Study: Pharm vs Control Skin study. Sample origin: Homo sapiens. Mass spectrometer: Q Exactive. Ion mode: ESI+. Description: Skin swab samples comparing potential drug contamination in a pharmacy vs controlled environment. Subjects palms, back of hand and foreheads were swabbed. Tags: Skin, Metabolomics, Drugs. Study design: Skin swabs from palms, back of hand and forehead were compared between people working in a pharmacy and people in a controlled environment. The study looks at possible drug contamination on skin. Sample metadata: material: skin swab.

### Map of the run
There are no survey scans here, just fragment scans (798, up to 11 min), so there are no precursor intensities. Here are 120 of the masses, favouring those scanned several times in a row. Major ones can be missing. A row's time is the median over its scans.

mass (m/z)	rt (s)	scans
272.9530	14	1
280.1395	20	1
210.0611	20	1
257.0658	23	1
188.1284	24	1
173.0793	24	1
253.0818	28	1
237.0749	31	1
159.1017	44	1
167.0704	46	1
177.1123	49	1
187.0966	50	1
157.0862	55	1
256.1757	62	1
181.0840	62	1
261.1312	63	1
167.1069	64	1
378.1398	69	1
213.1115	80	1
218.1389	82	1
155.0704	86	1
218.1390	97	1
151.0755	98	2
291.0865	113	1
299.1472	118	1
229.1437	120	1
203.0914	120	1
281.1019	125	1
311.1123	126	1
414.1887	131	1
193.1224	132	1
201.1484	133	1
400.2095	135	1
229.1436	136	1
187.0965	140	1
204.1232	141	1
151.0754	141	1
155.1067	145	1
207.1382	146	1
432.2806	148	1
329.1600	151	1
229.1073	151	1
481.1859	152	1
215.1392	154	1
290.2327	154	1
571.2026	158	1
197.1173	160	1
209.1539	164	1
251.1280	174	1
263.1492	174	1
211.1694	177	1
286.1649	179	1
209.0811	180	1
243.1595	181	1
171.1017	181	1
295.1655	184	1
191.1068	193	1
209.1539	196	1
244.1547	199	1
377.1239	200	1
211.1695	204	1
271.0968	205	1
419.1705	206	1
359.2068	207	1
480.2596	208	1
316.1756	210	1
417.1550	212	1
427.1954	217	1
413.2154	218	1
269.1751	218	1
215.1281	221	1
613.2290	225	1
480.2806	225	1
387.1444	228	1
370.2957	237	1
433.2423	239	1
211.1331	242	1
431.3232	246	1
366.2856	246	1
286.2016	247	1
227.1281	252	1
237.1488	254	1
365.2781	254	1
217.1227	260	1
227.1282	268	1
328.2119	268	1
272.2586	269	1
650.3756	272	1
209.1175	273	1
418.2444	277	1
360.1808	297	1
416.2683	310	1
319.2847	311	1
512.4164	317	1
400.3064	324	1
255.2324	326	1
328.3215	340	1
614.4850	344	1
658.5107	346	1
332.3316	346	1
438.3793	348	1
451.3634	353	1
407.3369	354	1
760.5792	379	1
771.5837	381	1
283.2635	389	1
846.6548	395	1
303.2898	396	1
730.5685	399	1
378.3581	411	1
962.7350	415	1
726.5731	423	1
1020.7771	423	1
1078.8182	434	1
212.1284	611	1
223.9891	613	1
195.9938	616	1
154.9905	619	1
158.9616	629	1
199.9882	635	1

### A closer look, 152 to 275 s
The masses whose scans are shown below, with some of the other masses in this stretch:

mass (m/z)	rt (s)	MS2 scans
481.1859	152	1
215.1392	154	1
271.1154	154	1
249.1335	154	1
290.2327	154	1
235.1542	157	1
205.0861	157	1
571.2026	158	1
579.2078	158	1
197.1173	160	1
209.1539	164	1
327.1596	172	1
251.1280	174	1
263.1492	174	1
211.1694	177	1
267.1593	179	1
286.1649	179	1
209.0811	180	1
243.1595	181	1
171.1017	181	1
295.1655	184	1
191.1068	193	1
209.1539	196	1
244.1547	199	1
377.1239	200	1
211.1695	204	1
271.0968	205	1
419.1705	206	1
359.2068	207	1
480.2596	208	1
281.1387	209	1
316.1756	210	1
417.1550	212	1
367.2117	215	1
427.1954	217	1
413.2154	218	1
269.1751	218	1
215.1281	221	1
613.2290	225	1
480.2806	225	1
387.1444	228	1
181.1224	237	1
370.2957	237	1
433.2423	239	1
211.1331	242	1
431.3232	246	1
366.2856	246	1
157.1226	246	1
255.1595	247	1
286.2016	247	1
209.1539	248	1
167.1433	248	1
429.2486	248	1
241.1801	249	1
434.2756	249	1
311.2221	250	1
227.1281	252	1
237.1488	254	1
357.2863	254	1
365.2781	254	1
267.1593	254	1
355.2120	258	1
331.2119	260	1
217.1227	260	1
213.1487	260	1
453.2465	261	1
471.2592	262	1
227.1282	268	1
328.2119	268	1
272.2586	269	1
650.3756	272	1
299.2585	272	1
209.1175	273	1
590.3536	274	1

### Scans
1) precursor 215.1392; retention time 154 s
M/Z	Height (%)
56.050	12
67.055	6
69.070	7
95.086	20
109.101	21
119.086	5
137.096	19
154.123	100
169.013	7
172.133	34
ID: [M+H]+ of C10H18N2O3, probably Dethiobiotin, CC1NC(=O)NC1CCCCCC(=O)O.
Candidates for C10H18N2O3 [M+H]+, with the chance of each: Dethiobiotin, CC1NC(=O)NC1CCCCCC(=O)O (77%); something else (23%)
Assigned peaks: 172.133 = C9H18NO2+ (loss of HNCO); 154.123 = C9H16NO+ (loss of CH3NO2); 137.096 = C9H13O+ (loss of CH6N2O2); 119.086 = C9H11+; 109.101 = C8H13+; 95.086 = C7H11+; 69.070 = C5H9+; 67.055 = C5H7+; 56.050 = C3H6N+

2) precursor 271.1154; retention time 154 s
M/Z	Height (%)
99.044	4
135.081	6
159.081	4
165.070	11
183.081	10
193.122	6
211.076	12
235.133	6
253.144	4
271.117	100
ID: Fragments with one fitting formula: 135.081 C9H11O+, 99.044 C5H7O2+.

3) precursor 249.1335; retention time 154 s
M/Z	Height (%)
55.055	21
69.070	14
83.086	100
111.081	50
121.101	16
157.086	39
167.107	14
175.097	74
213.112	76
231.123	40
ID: A weak lead: MG 8:1;O2, C11H20O6, [M+H]+.
Assigned peaks: 231.123 = C11H19O5+ (loss of H2O); 213.112 = C11H17O4+ (loss of 2 H2O); 175.097 = C8H15O4+ (loss of C3H6O2); 167.107 = C10H15O2+; 157.086 = C8H13O3+ (loss of C3H8O3); 121.101 = C9H13+; 111.081 = C7H11O+; 83.086 = C6H11+; 69.070 = C5H9+; 55.055 = C4H7+

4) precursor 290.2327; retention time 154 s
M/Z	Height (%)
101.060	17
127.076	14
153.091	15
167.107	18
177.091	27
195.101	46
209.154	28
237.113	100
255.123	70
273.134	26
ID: Composition C15H32NO4+; not identified further. This scan alone may not settle the call. Some main peaks are unassigned, so the spectrum may be mixed.

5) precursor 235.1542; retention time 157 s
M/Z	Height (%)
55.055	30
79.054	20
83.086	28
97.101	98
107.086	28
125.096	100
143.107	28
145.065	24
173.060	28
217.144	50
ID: A weak lead: MG 8:0;O, C11H22O5, [M+H]+.
Assigned peaks: 217.144 = C11H21O4+ (loss of H2O); 143.107 = C8H15O2+ (loss of C3H8O3); 125.096 = C8H13O+; 107.086 = C8H11+; 97.101 = C7H13+; 83.086 = C6H11+; 79.054 = C6H7+; 55.055 = C4H7+

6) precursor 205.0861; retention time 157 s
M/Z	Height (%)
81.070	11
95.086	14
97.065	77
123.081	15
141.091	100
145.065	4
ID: Composition C12H13O3+; not identified further.

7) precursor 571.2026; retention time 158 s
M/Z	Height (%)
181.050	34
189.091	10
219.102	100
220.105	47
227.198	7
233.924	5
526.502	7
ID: Ion C26H35O14+, likely [M+H]+ of C26H34O14; structure open.
Assigned peaks: 219.102 = C13H15O3+; 189.091 = C12H13O2+; 181.050 = C9H9O4+

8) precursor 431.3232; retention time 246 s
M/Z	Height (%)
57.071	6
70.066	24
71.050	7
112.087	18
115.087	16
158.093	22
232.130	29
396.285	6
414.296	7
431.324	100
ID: Tentative composition C21H43N4O5+.
Assigned peaks: 431.324 = C21H43N4O5+ precursor; 414.296 = C21H40N3O5+ (loss of NH3); 232.130 = C9H18N3O4+; 158.093 = C6H12N3O2+; 115.087 = C5H11N2O+; 112.087 = C5H10N3+; 71.050 = C4H7O+; 70.066 = C4H8N+; 57.071 = C4H9+

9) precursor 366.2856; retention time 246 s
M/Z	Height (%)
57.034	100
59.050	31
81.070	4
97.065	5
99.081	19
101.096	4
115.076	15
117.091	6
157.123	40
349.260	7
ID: Ion C18H40NO6+, likely [M+NH4]+ of C18H36O6; structure open.
Candidates for C18H36O6 [M+NH4]+, with the chance of each: C=CCOCC(C)OCC(C)OCC(C)OCC(C)OCC(C)O (38%); C=CCOC(C)COC(C)COC(C)COC(C)COC(C)CO (17%); CC1COC(C)COC(C)COC(C)COC(C)COC(C)CO1 (16%); something else (29%)
Assigned peaks: 349.260 = C18H37O6+ (loss of NH3); 157.123 = C9H17O2+; 117.091 = C6H13O2+; 115.076 = C6H11O2+; 101.096 = C6H13O+; 99.081 = C6H11O+; 97.065 = C6H9O+; 59.050 = C3H7O+; 57.034 = C3H5O+

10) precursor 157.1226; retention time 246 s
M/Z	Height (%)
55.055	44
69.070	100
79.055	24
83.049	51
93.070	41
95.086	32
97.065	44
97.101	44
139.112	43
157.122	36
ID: Composition C9H17O2+; not identified further. Class: Lactones.
Assigned peaks: 157.122 = C9H17O2+ precursor; 139.112 = C9H15O+ (loss of H2O); 97.101 = C7H13+ (loss of C2H4O2); 97.065 = C6H9O+ (loss of C3H8O); 95.086 = C7H11+ (loss of C2H6O2); 93.070 = C7H9+; 83.049 = C5H7O+ (loss of C4H10O); 79.055 = C6H7+; 69.070 = C5H9+ (loss of C4H8O2); 55.055 = C4H7+

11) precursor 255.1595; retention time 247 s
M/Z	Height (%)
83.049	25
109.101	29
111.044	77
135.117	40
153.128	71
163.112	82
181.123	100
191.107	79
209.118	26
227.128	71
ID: Composition C14H23O4+; not identified further.
Assigned peaks: 227.128 = C12H19O4+ (loss of C2H4); 209.118 = C12H17O3+ (loss of C2H6O); 191.107 = C12H15O2+; 181.123 = C11H17O2+ (loss of C3H6O2); 163.112 = C11H15O+ (loss of C3H8O3); 153.128 = C10H17O+; 135.117 = C10H15+; 111.044 = C6H7O2+; 109.101 = C8H13+; 83.049 = C5H7O+

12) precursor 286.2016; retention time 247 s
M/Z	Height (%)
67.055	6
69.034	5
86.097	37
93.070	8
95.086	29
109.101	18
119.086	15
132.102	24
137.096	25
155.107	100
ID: Composition C15H28NO4+; not identified further. Class: Carboxylic acids and derivatives.
Assigned peaks: 155.107 = C9H15O2+; 137.096 = C9H13O+; 132.102 = C6H14NO2+; 119.086 = C9H11+; 109.101 = C8H13+; 95.086 = C7H11+; 93.070 = C7H9+; 86.097 = C5H12N+; 69.034 = C4H5O+; 67.055 = C5H7+

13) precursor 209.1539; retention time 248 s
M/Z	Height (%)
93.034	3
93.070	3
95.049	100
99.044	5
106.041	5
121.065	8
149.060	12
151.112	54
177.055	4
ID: Composition C13H21O2+; not identified further.
Assigned peaks: 151.112 = C10H15O+ (loss of C3H6O); 121.065 = C8H9O+ (loss of C5H12O); 99.044 = C5H7O2+; 95.049 = C6H7O+

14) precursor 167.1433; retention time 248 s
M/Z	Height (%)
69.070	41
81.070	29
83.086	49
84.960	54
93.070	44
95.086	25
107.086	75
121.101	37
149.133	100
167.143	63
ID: Composition C11H19O+; not identified further.
Assigned peaks: 167.143 = C11H19O+ precursor; 149.133 = C11H17+ (loss of H2O); 121.101 = C9H13+ (loss of C2H6O); 107.086 = C8H11+ (loss of C3H8O); 95.086 = C7H11+ (loss of C4H8O); 93.070 = C7H9+ (loss of C4H10O); 83.086 = C6H11+ (loss of C5H8O); 81.070 = C6H9+ (loss of C5H10O); 69.070 = C5H9+ (loss of C6H10O)

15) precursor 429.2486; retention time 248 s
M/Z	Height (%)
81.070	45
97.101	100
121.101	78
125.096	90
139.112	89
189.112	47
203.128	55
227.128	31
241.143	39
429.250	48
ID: Composition C22H37O8+; not identified further.
Assigned peaks: 429.250 = C22H37O8+ precursor; 241.143 = C13H21O4+; 227.128 = C12H19O4+; 203.128 = C10H19O4+; 189.112 = C9H17O4+; 139.112 = C9H15O+; 125.096 = C8H13O+; 121.101 = C9H13+; 97.101 = C7H13+; 81.070 = C6H9+

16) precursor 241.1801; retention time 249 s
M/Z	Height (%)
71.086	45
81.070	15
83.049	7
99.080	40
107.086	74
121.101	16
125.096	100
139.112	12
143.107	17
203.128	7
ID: Composition C14H25O3+; not identified further.
Assigned peaks: 143.107 = C8H15O2+ (loss of C6H10O); 139.112 = C9H15O+; 125.096 = C8H13O+; 121.101 = C9H13+; 107.086 = C8H11+; 99.080 = C6H11O+; 83.049 = C5H7O+; 81.070 = C6H9+; 71.086 = C5H11+

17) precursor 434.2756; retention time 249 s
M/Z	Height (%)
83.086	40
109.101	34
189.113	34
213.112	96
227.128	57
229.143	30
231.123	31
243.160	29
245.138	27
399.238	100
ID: Ion C21H40NO8+, likely [M+NH4]+ of C21H36O8; structure open.
Assigned peaks: 399.238 = C21H35O7+ (loss of H2O + NH3); 245.138 = C12H21O5+; 243.160 = C13H23O4+; 231.123 = C11H19O5+; 229.143 = C12H21O4+; 227.128 = C12H19O4+; 213.112 = C11H17O4+; 189.113 = C9H17O4+; 109.101 = C8H13+; 83.086 = C6H11+

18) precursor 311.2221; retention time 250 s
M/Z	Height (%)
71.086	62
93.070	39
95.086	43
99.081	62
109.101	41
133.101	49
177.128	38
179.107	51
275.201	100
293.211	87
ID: Composition C18H31O4+; not identified further.
Assigned peaks: 293.211 = C18H29O3+ (loss of H2O); 275.201 = C18H27O2+ (loss of 2 H2O); 179.107 = C11H15O2+; 177.128 = C12H17O+; 133.101 = C10H13+; 109.101 = C8H13+; 99.081 = C6H11O+; 95.086 = C7H11+; 93.070 = C7H9+; 71.086 = C5H11+

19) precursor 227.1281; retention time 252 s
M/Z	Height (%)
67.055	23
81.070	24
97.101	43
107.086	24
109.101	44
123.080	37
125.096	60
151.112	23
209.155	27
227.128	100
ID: Composition C12H19O4+; not identified further.
Assigned peaks: 227.128 = C12H19O4+ precursor; 151.112 = C10H15O+ (loss of C2H4O3); 125.096 = C8H13O+; 123.080 = C8H11O+; 109.101 = C8H13+; 107.086 = C8H11+; 97.101 = C7H13+; 81.070 = C6H9+; 67.055 = C5H7+

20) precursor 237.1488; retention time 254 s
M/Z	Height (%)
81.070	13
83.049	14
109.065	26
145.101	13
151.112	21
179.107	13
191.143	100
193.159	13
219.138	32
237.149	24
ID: Composition C14H21O3+; not identified further.
Assigned peaks: 237.149 = C14H21O3+ precursor; 219.138 = C14H19O2+ (loss of H2O); 193.159 = C13H21O+ (loss of CO2); 191.143 = C13H19O+ (loss of CH2O2); 179.107 = C11H15O2+ (loss of C3H6O); 151.112 = C10H15O+ (loss of C4H6O2); 145.101 = C11H13+ (loss of C3H8O3); 109.065 = C7H9O+; 83.049 = C5H7O+; 81.070 = C6H9+

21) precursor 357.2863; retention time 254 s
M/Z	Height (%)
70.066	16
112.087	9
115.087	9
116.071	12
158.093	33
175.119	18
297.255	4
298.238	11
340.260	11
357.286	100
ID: C18H36N4O3, seen as [M+H]+. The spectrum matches Arg-C12:0, CCCCCCCCCCCC(=O)NC(CCCNC(=N)N)C(=O)O (MSI level 2). Chain isomers are possible. (Organic acids and derivatives > Carboxylic acids and derivatives).
Assigned peaks: 357.286 = C18H37N4O3+ precursor; 340.260 = C18H34N3O3+ (loss of NH3); 298.238 = C17H32NO3+ (loss of CH5N3); 297.255 = C17H33N2O2+ (loss of CH4N2O); 175.119 = C6H15N4O2+; 158.093 = C6H12N3O2+; 116.071 = C5H10NO2+; 115.087 = C5H11N2O+; 112.087 = C5H10N3+; 70.066 = C4H8N+

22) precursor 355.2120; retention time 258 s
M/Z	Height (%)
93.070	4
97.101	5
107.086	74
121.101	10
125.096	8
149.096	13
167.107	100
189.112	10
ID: Composition C19H31O6+; not identified further.
Assigned peaks: 189.112 = C9H17O4+; 167.107 = C10H15O2+; 149.096 = C10H13O+; 125.096 = C8H13O+; 121.101 = C9H13+; 107.086 = C8H11+; 97.101 = C7H13+

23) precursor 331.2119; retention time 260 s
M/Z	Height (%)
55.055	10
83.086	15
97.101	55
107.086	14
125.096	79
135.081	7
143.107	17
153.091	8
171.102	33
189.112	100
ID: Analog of MG 9:1;O2; mass difference +68.0626, +C5H8. 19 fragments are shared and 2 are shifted. So [M+H]+ of C17H30O6. The formula is firmer than the structure.
Assigned peaks: 189.112 = C9H17O4+; 171.102 = C9H15O3+; 153.091 = C9H13O2+; 143.107 = C8H15O2+; 135.081 = C9H11O+; 125.096 = C8H13O+; 107.086 = C8H11+; 97.101 = C7H13+; 83.086 = C6H11+; 55.055 = C4H7+

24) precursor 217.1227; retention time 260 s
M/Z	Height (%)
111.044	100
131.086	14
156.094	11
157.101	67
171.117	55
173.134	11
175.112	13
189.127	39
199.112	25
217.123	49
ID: Composition C14H17O2+; not identified further.
Assigned peaks: 217.123 = C14H17O2+ precursor; 199.112 = C14H15O+ (loss of H2O); 189.127 = C13H17O+ (loss of CO); 175.112 = C12H15O+ (loss of C2H2O); 173.134 = C13H17+ (loss of CO2); 171.117 = C13H15+ (loss of CH2O2); 157.101 = C12H13+ (loss of C2H4O2); 156.094 = C12H12+•; 131.086 = C10H11+ (loss of C4H6O2); 111.044 = C6H7O2+

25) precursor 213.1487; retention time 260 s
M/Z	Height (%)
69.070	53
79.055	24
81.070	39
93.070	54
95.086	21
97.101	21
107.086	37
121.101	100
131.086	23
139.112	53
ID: Composition C12H21O3+; not identified further.
Assigned peaks: 139.112 = C9H15O+ (loss of C3H6O2); 131.086 = C10H11+; 121.101 = C9H13+ (loss of C3H8O3); 107.086 = C8H11+; 97.101 = C7H13+; 95.086 = C7H11+; 93.070 = C7H9+; 81.070 = C6H9+; 79.055 = C6H7+; 69.070 = C5H9+

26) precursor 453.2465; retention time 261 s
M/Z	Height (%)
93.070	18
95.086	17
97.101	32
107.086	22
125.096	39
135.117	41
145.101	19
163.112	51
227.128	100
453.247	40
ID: Composition C22H38NaO8+; not identified further. This ion alone may not settle the call.
Assigned peaks: 453.247 = C22H38NaO8+ precursor; 227.128 = C12H19O4+; 163.112 = C11H15O+; 145.101 = C11H13+; 135.117 = C10H15+; 125.096 = C8H13O+; 107.086 = C8H11+; 97.101 = C7H13+; 95.086 = C7H11+; 93.070 = C7H9+

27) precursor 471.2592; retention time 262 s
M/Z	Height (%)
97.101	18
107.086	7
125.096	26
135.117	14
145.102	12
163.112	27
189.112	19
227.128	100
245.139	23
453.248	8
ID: Tentative composition C24H39O9+.
Assigned peaks: 453.248 = C24H37O8+ (loss of H2O); 245.139 = C12H21O5+; 227.128 = C12H19O4+; 189.112 = C9H17O4+; 163.112 = C11H15O+; 145.102 = C11H13+; 135.117 = C10H15+; 125.096 = C8H13O+; 107.086 = C8H11+; 97.101 = C7H13+

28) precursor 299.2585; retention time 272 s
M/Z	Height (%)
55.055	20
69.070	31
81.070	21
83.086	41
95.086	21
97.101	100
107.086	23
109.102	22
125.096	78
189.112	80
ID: Composition C18H35O3+; not identified further.
Assigned peaks: 125.096 = C8H13O+; 109.102 = C8H13+; 107.086 = C8H11+; 97.101 = C7H13+; 95.086 = C7H11+; 83.086 = C6H11+; 81.070 = C6H9+; 69.070 = C5H9+; 55.055 = C4H7+

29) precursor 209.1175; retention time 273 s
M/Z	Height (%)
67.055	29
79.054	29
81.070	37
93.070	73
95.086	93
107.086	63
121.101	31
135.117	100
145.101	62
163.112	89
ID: Composition C12H17O3+; not identified further.
Assigned peaks: 163.112 = C11H15O+ (loss of CH2O2); 145.101 = C11H13+ (loss of CH2O2 + H2O); 135.117 = C10H15+ (loss of C2H2O3); 121.101 = C9H13+ (loss of C3H4O3); 107.086 = C8H11+; 95.086 = C7H11+; 93.070 = C7H9+; 81.070 = C6H9+; 79.054 = C6H7+; 67.055 = C5H7+

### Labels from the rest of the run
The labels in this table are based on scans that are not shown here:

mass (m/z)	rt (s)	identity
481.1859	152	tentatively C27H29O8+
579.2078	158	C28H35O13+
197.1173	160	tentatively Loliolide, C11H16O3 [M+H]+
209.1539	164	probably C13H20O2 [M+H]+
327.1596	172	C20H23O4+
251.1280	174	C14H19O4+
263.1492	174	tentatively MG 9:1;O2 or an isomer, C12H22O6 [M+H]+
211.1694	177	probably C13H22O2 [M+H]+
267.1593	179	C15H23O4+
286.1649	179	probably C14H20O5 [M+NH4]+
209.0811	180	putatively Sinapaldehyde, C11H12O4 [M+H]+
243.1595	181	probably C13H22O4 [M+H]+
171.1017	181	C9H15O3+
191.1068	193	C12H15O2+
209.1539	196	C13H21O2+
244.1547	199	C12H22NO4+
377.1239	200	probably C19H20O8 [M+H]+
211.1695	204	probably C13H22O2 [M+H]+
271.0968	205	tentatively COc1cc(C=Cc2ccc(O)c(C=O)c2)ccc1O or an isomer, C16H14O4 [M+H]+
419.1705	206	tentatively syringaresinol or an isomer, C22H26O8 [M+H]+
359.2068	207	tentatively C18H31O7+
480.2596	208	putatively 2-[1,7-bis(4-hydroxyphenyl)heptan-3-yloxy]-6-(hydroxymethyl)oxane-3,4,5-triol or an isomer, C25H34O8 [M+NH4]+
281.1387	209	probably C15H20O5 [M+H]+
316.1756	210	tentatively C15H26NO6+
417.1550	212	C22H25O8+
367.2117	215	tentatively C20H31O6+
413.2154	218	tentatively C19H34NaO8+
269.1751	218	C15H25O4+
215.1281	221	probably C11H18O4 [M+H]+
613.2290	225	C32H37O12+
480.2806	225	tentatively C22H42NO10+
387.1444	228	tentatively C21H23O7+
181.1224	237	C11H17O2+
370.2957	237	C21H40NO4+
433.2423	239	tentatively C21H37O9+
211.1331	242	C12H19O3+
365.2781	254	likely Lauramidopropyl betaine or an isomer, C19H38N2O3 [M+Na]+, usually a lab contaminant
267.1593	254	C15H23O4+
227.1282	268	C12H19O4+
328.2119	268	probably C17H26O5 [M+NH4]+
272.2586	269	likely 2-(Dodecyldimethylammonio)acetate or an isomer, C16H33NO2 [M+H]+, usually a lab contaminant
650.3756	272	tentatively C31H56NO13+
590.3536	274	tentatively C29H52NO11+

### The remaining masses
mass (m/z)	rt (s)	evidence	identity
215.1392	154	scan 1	likely Dethiobiotin, C10H18N2O3 [M+H]+
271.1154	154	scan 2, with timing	probably [M+Na]+ of the molecule that gives 249.1335 (tentatively MG 8:1;O2)
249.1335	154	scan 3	tentatively MG 8:1;O2, C11H20O6 [M+H]+
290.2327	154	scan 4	probably C15H32NO4+ (the spectrum may be mixed)
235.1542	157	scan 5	tentatively MG 8:0;O, C11H22O5 [M+H]+
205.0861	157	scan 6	probably C12H13O3+
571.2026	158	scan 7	probably C26H34O14 [M+H]+
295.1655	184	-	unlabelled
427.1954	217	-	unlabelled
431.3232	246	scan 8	tentatively C21H43N4O5+
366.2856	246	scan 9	probably C18H36O6 [M+NH4]+
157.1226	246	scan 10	C9H17O2+
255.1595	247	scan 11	C14H23O4+
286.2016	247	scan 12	C15H28NO4+
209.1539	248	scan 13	C13H21O2+
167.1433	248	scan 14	C11H19O+
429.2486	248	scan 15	C22H37O8+
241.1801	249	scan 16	C14H25O3+
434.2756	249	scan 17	probably C21H36O8 [M+NH4]+
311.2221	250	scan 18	C18H31O4+
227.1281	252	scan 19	C12H19O4+
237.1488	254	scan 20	C14H21O3+
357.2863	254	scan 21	putatively Arg-C12:0 or an isomer, C18H36N4O3 [M+H]+
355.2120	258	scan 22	C19H31O6+
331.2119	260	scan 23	probably C17H30O6 [M+H]+
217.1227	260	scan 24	C14H17O2+
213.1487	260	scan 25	C12H21O3+
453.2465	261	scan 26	probably C22H38NaO8+
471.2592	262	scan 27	tentatively C24H39O9+
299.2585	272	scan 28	C18H35O3+
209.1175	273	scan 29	C12H17O3+

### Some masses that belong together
- At 154 s, 2 masses probably come from one molecule, tentatively MG 8:1;O2 (C11H20O6): 249.1335 [M+H]+ and 271.1154 [M+Na]+.